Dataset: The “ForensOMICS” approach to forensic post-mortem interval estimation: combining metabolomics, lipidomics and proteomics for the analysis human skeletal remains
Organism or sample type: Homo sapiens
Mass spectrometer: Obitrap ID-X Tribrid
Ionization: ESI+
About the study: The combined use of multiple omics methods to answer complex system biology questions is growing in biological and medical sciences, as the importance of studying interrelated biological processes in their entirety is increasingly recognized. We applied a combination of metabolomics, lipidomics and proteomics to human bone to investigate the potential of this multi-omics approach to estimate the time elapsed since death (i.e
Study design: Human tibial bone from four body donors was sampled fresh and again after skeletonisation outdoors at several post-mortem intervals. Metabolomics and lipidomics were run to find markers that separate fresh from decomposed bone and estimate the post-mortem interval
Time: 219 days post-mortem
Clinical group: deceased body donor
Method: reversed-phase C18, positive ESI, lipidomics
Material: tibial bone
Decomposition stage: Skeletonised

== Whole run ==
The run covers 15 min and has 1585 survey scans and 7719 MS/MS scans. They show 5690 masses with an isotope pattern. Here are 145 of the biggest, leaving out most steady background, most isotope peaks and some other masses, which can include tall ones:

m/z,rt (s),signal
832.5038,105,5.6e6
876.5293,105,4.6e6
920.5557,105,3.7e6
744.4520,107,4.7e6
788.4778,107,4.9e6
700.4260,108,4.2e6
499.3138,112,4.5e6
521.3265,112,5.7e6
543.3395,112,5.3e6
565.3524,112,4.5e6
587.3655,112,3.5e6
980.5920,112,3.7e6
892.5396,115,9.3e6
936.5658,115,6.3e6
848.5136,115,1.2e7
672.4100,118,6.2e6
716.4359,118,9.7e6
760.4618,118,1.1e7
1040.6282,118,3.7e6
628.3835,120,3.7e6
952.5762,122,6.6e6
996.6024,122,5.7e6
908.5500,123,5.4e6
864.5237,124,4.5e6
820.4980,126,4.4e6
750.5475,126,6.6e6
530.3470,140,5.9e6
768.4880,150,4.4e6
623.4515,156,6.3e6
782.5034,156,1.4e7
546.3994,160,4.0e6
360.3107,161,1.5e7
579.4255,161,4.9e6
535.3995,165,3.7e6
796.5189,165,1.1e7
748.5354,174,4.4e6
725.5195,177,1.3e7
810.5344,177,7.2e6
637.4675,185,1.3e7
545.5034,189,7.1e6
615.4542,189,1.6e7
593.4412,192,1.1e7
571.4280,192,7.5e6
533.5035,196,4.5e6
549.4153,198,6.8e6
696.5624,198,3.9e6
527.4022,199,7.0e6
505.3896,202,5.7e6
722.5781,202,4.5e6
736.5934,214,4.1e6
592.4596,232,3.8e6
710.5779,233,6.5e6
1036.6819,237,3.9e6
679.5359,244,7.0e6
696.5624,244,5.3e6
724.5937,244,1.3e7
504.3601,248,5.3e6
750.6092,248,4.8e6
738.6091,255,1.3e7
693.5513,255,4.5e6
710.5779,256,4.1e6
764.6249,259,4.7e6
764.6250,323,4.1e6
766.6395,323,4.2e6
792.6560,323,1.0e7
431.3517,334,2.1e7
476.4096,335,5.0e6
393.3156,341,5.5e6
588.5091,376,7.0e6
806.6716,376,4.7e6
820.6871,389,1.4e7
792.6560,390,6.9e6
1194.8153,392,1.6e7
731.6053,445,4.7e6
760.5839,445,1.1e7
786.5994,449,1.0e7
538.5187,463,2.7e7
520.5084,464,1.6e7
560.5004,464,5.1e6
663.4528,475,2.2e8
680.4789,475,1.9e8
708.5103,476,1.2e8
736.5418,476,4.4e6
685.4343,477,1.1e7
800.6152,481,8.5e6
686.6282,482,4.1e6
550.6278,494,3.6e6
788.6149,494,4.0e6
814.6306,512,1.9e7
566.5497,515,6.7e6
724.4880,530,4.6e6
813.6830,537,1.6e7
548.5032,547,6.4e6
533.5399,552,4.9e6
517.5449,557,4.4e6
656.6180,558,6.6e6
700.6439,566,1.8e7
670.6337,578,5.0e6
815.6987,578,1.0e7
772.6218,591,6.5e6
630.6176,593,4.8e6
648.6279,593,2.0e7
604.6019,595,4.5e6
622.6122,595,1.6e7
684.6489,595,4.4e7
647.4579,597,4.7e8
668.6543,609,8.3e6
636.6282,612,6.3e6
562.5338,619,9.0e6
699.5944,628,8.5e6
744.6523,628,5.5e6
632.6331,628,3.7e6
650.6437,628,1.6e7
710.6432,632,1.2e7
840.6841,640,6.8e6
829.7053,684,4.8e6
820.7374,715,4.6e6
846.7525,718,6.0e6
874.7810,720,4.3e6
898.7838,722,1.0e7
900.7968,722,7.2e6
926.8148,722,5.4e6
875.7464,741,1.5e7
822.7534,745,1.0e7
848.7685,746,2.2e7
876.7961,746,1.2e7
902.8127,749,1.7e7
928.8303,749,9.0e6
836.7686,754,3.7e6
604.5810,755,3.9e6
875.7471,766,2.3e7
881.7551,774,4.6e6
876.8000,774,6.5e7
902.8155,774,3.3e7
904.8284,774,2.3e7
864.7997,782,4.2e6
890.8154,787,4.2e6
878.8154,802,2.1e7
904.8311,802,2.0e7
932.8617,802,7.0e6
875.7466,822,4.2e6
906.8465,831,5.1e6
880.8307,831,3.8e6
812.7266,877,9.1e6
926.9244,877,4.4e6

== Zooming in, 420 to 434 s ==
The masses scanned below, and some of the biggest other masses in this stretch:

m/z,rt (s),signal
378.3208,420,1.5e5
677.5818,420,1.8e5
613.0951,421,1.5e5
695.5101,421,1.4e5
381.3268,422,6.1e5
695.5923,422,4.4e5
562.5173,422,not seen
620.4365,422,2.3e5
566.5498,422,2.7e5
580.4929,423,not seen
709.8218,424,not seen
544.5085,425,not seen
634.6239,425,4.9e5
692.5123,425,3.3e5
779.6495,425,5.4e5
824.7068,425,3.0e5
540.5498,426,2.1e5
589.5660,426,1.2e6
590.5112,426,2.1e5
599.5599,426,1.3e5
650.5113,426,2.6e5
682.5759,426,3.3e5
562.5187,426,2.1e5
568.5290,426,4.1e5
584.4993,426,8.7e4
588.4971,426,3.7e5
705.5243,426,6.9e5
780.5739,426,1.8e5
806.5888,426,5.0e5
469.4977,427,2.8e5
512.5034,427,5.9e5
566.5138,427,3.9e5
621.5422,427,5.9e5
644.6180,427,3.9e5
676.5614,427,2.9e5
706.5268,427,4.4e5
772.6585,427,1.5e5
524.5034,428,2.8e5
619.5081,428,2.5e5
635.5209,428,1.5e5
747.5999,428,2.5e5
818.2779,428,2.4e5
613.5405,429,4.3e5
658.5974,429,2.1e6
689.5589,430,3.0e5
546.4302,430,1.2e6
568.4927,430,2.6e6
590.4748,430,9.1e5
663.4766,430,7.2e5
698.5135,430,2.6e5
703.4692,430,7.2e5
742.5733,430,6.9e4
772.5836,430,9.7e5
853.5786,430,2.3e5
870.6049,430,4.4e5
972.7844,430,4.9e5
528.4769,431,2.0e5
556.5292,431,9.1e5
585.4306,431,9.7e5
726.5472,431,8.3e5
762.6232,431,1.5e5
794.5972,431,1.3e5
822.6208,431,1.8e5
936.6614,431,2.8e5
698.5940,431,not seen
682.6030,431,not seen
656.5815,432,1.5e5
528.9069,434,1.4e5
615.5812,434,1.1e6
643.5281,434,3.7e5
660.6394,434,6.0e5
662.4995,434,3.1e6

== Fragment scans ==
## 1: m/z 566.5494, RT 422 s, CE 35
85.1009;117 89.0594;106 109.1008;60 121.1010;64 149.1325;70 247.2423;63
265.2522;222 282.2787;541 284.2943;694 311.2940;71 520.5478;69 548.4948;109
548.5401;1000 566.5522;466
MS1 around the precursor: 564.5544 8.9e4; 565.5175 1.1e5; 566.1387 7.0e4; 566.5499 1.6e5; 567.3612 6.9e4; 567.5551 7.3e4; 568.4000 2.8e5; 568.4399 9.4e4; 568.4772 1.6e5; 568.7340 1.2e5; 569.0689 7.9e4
Ion C36H72NO3+, likely [M+H]+ of C36H71NO3; structure open.
Fragment ions: 85.1009 C6H13+; 109.1008 C8H13+; 121.1010 C9H13+; 149.1325 C11H17+; 265.2522 C18H33O+; 282.2787 C18H36NO+; 284.2943 C18H38NO+; 311.2940 C20H39O2+; 548.5401 C36H70NO2+ (loss of H2O); 566.5522 precursor

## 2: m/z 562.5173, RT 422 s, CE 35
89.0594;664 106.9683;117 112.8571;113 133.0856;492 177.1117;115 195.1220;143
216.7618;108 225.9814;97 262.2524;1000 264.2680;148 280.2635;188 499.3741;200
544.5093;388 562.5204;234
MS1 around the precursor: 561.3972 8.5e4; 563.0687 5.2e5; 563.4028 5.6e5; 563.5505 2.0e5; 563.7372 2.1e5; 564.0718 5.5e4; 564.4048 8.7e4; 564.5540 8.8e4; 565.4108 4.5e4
A weak lead: Cer 36:3;O2, C36H67NO3, [M+H]+.
Fragment ions: 262.2524 C18H32N+; 264.2680 C18H34N+; 280.2635 C18H34NO+; 562.5204 precursor

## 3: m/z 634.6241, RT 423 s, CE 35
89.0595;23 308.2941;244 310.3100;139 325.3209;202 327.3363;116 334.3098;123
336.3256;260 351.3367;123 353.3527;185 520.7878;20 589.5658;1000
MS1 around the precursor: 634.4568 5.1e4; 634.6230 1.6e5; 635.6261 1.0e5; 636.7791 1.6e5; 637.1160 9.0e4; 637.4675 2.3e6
Mass differences fit C2H7N to 589.5658. Formula candidates: C40H80N3O2+, score 0.13.

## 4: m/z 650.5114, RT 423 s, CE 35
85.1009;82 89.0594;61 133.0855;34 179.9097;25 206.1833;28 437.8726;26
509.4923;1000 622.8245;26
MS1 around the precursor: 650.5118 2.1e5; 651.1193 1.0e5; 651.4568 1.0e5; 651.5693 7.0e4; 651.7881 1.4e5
Composition C35H73NO7P+; not identified further. Class: Glycerophospholipids.
Fragment ions: 85.1009 C6H13+; 509.4923 C33H65O3+

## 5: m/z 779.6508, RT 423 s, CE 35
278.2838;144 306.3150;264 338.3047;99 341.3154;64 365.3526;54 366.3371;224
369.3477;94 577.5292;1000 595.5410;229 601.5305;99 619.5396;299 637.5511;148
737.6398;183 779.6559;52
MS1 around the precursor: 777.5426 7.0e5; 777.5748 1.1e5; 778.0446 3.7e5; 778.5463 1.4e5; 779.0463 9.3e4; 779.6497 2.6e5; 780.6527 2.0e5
Mass differences fit C2H2O to 737.6398.

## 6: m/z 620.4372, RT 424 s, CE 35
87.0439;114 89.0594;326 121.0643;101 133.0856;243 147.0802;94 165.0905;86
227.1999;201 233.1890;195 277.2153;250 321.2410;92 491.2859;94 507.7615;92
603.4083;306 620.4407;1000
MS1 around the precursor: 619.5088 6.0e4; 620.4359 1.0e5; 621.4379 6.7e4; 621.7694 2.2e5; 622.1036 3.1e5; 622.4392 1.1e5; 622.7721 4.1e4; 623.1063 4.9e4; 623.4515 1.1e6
Mass differences fit NH3 to 603.4083. By mass alone: 121.0643 C8H9O+, 89.0594 C4H9O2+, 87.0439 C4H7O2+. Commonly read as 89.0594 (polyethylene glycol unit), though other structures fit. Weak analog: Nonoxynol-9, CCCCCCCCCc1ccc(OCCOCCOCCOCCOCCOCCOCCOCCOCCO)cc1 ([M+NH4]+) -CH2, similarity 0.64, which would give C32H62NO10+.

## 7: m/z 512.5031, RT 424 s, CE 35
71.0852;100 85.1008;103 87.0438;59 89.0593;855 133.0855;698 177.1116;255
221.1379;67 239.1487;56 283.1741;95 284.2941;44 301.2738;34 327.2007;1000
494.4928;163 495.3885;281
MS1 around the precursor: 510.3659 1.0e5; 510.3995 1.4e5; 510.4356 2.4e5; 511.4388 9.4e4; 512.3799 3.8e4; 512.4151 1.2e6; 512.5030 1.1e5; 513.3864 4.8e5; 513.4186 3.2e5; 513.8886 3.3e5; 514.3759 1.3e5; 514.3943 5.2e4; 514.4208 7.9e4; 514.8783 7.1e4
Composition C32H66NO3+; not identified further. Class: Sphingolipids. The spectrum may be mixed.
Fragment ions: 71.0852 C5H11+; 85.1008 C6H13+; 87.0438 C4H7O2+; 284.2941 C18H38NO+; 494.4928 C32H64NO2+ (loss of H2O)

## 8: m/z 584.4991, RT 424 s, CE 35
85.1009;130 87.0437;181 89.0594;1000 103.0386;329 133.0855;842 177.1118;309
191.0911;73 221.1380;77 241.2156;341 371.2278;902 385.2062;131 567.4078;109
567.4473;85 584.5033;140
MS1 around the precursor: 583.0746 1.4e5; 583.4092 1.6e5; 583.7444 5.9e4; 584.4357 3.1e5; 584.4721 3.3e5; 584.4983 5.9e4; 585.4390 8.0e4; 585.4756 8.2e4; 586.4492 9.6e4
A weak lead: Cer 36:3;O2, C36H67NO3, [M+Na]+. This ion alone may not settle the call. The spectrum may be mixed.
Fragment ions: 85.1009 C6H13+; 87.0437 C4H7O2+; 103.0386 C4H7O3+; 241.2156 C15H29O2+; 584.5033 precursor

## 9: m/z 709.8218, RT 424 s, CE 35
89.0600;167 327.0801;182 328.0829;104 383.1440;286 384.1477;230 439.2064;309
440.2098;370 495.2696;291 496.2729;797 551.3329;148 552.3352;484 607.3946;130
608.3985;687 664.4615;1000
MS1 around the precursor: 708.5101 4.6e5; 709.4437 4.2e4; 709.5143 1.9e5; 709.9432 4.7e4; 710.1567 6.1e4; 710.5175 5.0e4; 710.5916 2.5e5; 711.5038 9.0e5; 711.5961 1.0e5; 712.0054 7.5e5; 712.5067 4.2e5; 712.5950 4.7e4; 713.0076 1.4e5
By mass alone: 89.0600 C4H9O2+. Commonly read as 89.0600 (polyethylene glycol unit), though other structures fit.

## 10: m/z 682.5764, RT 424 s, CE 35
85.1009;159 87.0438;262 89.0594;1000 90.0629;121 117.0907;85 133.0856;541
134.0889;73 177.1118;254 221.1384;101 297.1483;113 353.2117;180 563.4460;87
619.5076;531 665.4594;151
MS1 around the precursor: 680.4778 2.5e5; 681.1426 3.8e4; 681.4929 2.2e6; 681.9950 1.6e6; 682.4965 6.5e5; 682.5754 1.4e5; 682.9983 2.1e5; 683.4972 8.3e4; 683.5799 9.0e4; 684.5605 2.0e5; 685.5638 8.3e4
By mass alone: 117.0907 C6H13O2+, 89.0594 C4H9O2+, 87.0438 C4H7O2+, 85.1009 C6H13+. Commonly read as 89.0594 (polyethylene glycol unit), though other structures fit. The spectrum may be mixed.

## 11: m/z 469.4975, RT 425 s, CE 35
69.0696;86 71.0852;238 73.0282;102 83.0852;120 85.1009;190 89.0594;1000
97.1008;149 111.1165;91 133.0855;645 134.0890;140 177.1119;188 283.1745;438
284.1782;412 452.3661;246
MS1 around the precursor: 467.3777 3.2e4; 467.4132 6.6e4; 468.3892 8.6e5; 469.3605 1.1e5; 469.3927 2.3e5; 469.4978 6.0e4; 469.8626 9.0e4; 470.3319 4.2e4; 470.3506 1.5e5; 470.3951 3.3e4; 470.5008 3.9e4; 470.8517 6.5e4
Best ion formula, uncertain: C31H65O2+. A better scan would help confirm this. Much of the strong signal is not assigned to this ion. The spectrum may be mixed.

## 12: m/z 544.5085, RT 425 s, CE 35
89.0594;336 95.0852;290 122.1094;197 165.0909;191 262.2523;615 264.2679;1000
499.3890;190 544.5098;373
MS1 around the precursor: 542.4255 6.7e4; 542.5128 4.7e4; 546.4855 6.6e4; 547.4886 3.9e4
Best ion formula, uncertain: C36H66NO2+. A better scan would help confirm this.
Fragment ions: 95.0852 C7H11+; 165.0909 C10H13O2+; 262.2523 C18H32N+; 264.2679 C18H34N+; 544.5098 precursor

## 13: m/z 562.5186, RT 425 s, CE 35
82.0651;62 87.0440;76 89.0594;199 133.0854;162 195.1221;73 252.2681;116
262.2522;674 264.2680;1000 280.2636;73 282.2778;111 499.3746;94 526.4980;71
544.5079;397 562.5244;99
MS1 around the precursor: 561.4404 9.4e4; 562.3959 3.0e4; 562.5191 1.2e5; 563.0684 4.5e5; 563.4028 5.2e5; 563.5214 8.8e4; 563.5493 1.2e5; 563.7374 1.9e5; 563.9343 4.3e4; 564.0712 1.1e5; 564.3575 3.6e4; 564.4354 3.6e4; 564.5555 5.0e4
Ion C36H68NO3+, likely [M+H]+ of C36H67NO3; structure open. The spectrum may be mixed.
Fragment ions: 82.0651 C5H8N+; 87.0440 C4H7O2+; 252.2681 C17H34N+; 262.2522 C18H32N+; 264.2680 C18H34N+; 280.2636 C18H34NO+; 282.2778 C18H36NO+; 526.4980 C36H64NO+ (loss of 2 H2O); 544.5079 C36H66NO2+ (loss of H2O); 562.5244 precursor

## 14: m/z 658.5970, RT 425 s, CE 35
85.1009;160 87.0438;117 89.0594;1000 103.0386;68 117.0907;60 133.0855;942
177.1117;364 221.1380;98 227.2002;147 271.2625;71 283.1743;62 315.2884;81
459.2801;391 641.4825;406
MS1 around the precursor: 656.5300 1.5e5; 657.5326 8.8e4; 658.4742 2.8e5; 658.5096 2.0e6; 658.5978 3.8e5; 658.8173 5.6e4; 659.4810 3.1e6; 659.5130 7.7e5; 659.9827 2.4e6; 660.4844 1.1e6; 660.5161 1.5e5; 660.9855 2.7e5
By mass alone: 117.0907 C6H13O2+, 103.0386 C4H7O3+, 89.0594 C4H9O2+, 87.0438 C4H7O2+, 85.1009 C6H13+. Commonly read as 89.0594 (polyethylene glycol unit), though other structures fit. The spectrum may be mixed.

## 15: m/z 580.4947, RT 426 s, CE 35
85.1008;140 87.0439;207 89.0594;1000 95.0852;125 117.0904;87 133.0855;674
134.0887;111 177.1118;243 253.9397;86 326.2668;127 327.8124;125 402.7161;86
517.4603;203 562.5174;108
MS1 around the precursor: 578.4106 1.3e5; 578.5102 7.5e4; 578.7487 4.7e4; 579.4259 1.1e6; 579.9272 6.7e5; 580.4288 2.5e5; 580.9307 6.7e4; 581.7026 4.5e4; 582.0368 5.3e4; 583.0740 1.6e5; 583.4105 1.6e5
Ion C35H66NO5+, likely [M+NH4]+ of C35H62O5; structure open.
Fragment ions: 85.1008 C6H13+; 87.0439 C4H7O2+; 95.0852 C7H11+; 117.0904 C6H13O2+; 326.2668 C19H36NO3+; 517.4603 C34H61O3+ (loss of CH5NO2)

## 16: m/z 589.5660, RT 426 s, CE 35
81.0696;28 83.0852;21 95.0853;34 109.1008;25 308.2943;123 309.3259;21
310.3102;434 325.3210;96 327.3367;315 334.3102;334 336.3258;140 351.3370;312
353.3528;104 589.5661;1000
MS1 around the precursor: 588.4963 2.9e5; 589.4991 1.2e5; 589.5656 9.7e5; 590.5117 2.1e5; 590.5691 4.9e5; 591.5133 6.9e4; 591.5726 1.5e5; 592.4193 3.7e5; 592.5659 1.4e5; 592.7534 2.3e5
Ion C38H73N2O2+, likely [M+H]+ of C38H72N2O2; structure open. Class: Fatty Acyls.
Ranked candidates for C38H72N2O2 [M+H]+: CCCCCC=CCC=CCCCCCCCC(=O)NCCCCNC(=O)CCCCCCCCCCCCCCC (in silico): 19%; other: 81%
Fragment ions: 81.0696 C6H9+; 83.0852 C6H11+; 95.0853 C7H11+; 109.1008 C8H13+; 308.2943 C20H38NO+; 309.3259 C20H41N2+; 310.3102 C20H40NO+; 325.3210 C20H41N2O+; 327.3367 C20H43N2O+; 334.3102 C22H40NO+; 336.3258 C22H42NO+; 351.3370 C22H43N2O+; 353.3528 C22H45N2O+; 589.5661 precursor

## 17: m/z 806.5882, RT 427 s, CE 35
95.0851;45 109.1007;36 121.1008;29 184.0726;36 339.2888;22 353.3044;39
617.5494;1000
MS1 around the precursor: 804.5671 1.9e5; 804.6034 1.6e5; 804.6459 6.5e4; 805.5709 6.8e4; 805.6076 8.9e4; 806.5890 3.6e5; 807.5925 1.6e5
PG 37:2, C43H81O10P, [M+NH4]+; phosphatidylglycerol (or its isomer BMP) by its class-specific fragments.
Fragment ions: 95.0851 C7H11+; 617.5494 C40H73O4+

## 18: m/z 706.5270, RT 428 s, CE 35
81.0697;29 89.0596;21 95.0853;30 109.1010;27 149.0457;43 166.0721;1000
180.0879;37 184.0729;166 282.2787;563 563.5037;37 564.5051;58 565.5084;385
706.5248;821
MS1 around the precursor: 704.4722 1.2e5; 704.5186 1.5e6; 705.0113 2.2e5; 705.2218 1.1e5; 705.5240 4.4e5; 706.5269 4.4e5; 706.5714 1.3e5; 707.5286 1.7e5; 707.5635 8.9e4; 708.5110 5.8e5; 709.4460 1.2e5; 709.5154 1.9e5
Mass differences fit C2H8NO4P to 565.5084. By mass alone: 166.0721 C6H8N5O+.

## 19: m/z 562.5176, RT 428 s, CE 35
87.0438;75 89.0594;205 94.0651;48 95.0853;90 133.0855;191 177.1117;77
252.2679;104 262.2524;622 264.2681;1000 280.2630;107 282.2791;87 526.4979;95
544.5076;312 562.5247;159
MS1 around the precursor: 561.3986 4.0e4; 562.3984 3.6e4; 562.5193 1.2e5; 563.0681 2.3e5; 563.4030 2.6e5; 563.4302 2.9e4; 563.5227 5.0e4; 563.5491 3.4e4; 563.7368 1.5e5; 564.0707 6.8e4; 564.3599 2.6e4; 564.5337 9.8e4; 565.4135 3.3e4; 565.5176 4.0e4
Best ion formula, uncertain: C36H68NO3+. This ion alone may not settle the call. The spectrum may be mixed.
Fragment ions: 87.0438 C4H7O2+; 94.0651 C6H8N+; 95.0853 C7H11+; 252.2679 C17H34N+; 262.2524 C18H32N+; 264.2681 C18H34N+; 280.2630 C18H34NO+; 282.2791 C18H36NO+; 526.4979 C36H64NO+ (loss of 2 H2O); 544.5076 C36H66NO2+ (loss of H2O)

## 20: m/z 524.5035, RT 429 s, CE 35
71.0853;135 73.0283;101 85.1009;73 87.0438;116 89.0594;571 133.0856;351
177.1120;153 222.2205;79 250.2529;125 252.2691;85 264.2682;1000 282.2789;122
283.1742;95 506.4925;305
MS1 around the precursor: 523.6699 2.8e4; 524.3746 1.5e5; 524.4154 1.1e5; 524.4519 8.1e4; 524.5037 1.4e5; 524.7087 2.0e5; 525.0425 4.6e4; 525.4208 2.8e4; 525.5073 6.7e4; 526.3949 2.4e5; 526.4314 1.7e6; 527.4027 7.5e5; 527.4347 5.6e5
Probably Cer 33:1;O2, C33H65NO3, as [M+H]+. The spectrum may be mixed.
Fragment ions: 71.0853 C5H11+; 73.0283 C3H5O2+; 85.1009 C6H13+; 87.0438 C4H7O2+; 222.2205 C15H28N+; 250.2529 C17H32N+; 264.2682 C18H34N+; 282.2789 C18H36NO+; 506.4925 C33H64NO2+ (loss of H2O)

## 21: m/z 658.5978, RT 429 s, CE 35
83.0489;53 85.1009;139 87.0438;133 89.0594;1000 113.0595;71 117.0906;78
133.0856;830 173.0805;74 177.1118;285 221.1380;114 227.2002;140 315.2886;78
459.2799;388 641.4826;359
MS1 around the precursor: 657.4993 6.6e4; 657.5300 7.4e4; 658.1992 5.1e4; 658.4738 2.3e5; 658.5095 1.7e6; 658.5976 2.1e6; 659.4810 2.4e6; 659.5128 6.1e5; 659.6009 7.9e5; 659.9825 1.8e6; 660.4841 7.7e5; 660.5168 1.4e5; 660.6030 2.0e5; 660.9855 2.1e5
By mass alone: 173.0805 C8H13O4+, 117.0906 C6H13O2+, 113.0595 C6H9O2+, 89.0594 C4H9O2+, 87.0438 C4H7O2+, 85.1009 C6H13+, 83.0489 C5H7O+. Commonly read as 89.0594 (polyethylene glycol unit), though other structures fit.

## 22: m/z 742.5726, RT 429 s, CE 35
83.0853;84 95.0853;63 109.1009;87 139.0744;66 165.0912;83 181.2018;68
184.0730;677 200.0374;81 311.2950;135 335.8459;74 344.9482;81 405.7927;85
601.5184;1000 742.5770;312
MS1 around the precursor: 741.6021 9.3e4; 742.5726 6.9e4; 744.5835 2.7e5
[M+H]+ of PC O-34:3, C42H80NO7P (rule-based lipid annotation).
Fragment ions: 83.0853 C6H11+; 95.0853 C7H11+; 109.1009 C8H13+; 139.0744 C8H11O2+; 165.0912 C10H13O2+; 184.0730 C5H15NO4P+; 601.5184 C39H69O4+; 742.5770 precursor

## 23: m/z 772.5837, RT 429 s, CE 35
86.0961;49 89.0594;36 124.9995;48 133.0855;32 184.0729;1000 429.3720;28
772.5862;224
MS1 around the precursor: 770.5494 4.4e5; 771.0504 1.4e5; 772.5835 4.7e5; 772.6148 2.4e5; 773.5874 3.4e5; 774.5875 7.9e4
Composition C43H83NO8P+; not identified further. Class: Glycerophospholipids.
Fragment ions: 86.0961 C5H12N+; 124.9995 C2H6O4P+; 184.0729 C5H15NO4P+; 772.5862 precursor

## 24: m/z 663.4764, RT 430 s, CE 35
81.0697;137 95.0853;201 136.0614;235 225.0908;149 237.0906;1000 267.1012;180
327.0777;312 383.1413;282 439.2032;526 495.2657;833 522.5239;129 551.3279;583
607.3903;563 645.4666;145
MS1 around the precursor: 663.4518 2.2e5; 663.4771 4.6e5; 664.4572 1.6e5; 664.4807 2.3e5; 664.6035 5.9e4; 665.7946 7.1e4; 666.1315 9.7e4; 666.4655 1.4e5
Best ion formula, uncertain: C37H68NaO8+. This spectrum alone may not be enough to confirm it.

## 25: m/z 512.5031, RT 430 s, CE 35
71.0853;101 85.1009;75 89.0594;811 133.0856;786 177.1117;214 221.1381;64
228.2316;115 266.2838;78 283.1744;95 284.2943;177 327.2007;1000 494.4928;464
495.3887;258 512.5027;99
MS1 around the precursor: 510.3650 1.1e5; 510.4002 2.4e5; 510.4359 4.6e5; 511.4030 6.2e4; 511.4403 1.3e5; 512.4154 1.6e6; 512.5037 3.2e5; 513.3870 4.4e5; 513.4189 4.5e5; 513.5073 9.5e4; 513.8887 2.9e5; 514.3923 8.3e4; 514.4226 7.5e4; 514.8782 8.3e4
Composition C32H66NO3+; not identified further. Class: Sphingolipids. The spectrum may be mixed.
Fragment ions: 71.0853 C5H11+; 85.1009 C6H13+; 228.2316 C14H30NO+; 266.2838 C18H36N+; 284.2943 C18H38NO+; 494.4928 C32H64NO2+ (loss of H2O); 512.5027 precursor

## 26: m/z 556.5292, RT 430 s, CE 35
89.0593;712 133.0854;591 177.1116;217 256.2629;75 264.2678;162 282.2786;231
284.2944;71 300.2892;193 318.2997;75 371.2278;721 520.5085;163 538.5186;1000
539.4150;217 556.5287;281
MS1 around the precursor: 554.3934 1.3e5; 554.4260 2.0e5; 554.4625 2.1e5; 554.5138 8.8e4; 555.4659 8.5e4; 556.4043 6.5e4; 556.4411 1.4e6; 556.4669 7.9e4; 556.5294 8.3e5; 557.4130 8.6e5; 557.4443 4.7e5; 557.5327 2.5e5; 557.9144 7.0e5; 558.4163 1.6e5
Ion C34H70NO4+, likely [M+H]+ of C34H69NO4; structure open.
Fragment ions: 256.2629 C16H34NO+; 264.2678 C18H34N+; 282.2786 C18H36NO+; 284.2944 C18H38NO+; 300.2892 C18H38NO2+; 318.2997 C18H40NO3+; 520.5085 C34H66NO2+ (loss of 2 H2O); 538.5186 C34H68NO3+ (loss of H2O); 556.5287 precursor

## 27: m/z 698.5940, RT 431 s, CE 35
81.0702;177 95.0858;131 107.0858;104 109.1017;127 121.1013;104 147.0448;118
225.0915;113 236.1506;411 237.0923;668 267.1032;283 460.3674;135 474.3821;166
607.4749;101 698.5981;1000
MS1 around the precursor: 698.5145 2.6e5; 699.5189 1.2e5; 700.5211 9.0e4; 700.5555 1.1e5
By mass alone: 121.1013 C9H13+, 107.0858 C8H11+, 95.0858 C7H11+, 81.0702 C6H9+.

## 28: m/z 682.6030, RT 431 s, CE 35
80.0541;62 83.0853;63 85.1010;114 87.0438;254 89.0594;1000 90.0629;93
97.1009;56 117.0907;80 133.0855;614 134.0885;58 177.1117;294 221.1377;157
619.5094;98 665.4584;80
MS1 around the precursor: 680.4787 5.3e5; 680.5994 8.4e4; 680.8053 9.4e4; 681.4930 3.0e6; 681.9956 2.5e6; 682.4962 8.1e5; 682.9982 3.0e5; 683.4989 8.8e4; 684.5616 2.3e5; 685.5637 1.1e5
By mass alone: 117.0907 C6H13O2+, 97.1009 C7H13+, 89.0594 C4H9O2+, 87.0438 C4H7O2+, 85.1010 C6H13+, 83.0853 C6H11+. Commonly read as 89.0594 (polyethylene glycol unit), though other structures fit.

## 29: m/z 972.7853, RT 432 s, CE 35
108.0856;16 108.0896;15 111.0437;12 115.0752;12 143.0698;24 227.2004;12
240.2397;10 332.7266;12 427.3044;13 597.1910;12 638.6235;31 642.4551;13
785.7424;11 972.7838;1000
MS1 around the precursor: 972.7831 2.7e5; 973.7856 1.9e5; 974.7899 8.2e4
By mass alone: 143.0698 C7H11O3+, 115.0752 C6H11O2+, 111.0437 C6H7O2+.

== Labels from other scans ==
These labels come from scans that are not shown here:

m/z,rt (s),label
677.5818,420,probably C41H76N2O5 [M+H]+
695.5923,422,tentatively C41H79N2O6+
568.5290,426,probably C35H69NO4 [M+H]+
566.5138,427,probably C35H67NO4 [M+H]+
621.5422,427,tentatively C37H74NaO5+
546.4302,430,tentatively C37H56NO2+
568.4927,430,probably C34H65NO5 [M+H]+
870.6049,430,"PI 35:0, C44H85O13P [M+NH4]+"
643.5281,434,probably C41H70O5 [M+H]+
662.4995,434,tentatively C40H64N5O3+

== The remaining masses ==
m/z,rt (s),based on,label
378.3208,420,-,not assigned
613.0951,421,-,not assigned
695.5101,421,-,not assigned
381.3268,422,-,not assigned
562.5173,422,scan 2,"tentatively Cer 36:3;O2, C36H67NO3 [M+H]+ (not in the survey scan, so doubtful)"
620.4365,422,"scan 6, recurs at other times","not assigned (perhaps background, or a peak's tail)"
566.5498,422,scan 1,probably C36H71NO3 [M+H]+
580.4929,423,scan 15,"probably C35H62O5 [M+NH4]+ (not in the survey scan, so doubtful)"
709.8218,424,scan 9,not assigned
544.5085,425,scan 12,"tentatively C36H66NO2+ (not in the survey scan, so doubtful)"
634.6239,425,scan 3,not assigned
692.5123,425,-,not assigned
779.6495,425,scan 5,not assigned
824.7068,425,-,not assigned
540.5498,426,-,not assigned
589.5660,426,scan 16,probably C38H72N2O2 [M+H]+
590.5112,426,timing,probably [M+Na]+ of the molecule that gives 568.5290 (C35H69NO4)
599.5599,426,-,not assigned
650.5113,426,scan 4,C35H73NO7P+
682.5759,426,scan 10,not assigned
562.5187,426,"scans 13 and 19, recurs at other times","probably C36H67NO3 [M+H]+ (the spectrum may be mixed) (perhaps background, or a peak's tail)"
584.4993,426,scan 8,"tentatively Cer 36:3;O2, C36H67NO3 [M+Na]+ (the spectrum may be mixed)"
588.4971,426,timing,probably [M+Na]+ of the molecule that gives 566.5138 (C35H67NO4)
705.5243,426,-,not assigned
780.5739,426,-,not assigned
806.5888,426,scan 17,"PG 37:2 or its isomer BMP, C43H81O10P [M+NH4]+"
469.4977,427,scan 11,tentatively C31H65O2+ (the spectrum may be mixed)
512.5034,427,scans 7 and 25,C32H66NO3+ (the spectrum may be mixed)
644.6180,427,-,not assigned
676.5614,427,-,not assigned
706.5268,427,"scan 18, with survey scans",probably an isotope peak of 705.5243
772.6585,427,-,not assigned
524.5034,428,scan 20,"likely Cer 33:1;O2, C33H65NO3 [M+H]+ (the spectrum may be mixed)"
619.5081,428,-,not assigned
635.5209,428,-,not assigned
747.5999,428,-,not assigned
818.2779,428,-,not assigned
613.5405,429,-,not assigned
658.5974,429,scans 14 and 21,not assigned
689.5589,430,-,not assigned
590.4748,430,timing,probably [M+Na]+ of the molecule that gives 568.4927 (C34H65NO5)
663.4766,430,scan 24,tentatively C37H68NaO8+
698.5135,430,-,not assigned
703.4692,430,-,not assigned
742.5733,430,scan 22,"PC O-34:3, C42H80NO7P [M+H]+"
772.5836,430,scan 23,C43H83NO8P+
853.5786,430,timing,probably [M+H]+ of the molecule that gives 870.6049 (PI 35:0)
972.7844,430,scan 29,not assigned
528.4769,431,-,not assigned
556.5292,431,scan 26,probably C34H69NO4 [M+H]+
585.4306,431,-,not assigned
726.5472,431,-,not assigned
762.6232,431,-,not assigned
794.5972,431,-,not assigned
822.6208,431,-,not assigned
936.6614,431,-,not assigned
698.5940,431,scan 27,not assigned
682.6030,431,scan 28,not assigned
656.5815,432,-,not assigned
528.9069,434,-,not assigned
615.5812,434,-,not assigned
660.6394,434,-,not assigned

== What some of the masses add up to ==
- At 426 s, 2 masses probably come from one molecule, C35H69NO4: 568.5290 [M+H]+ and 590.5112 [M+Na]+.
- At 427 s, 2 masses probably come from one molecule, C35H67NO4: 566.5138 [M+H]+ and 588.4971 [M+Na]+.
- At 430 s, 2 masses probably come from one molecule, PI 35:0 (C44H85O13P): 870.6049 [M+NH4]+ and 853.5786 [M+H]+.
- At 430 s, 2 masses probably come from one molecule, C34H65NO5: 568.4927 [M+H]+ and 590.4748 [M+Na]+.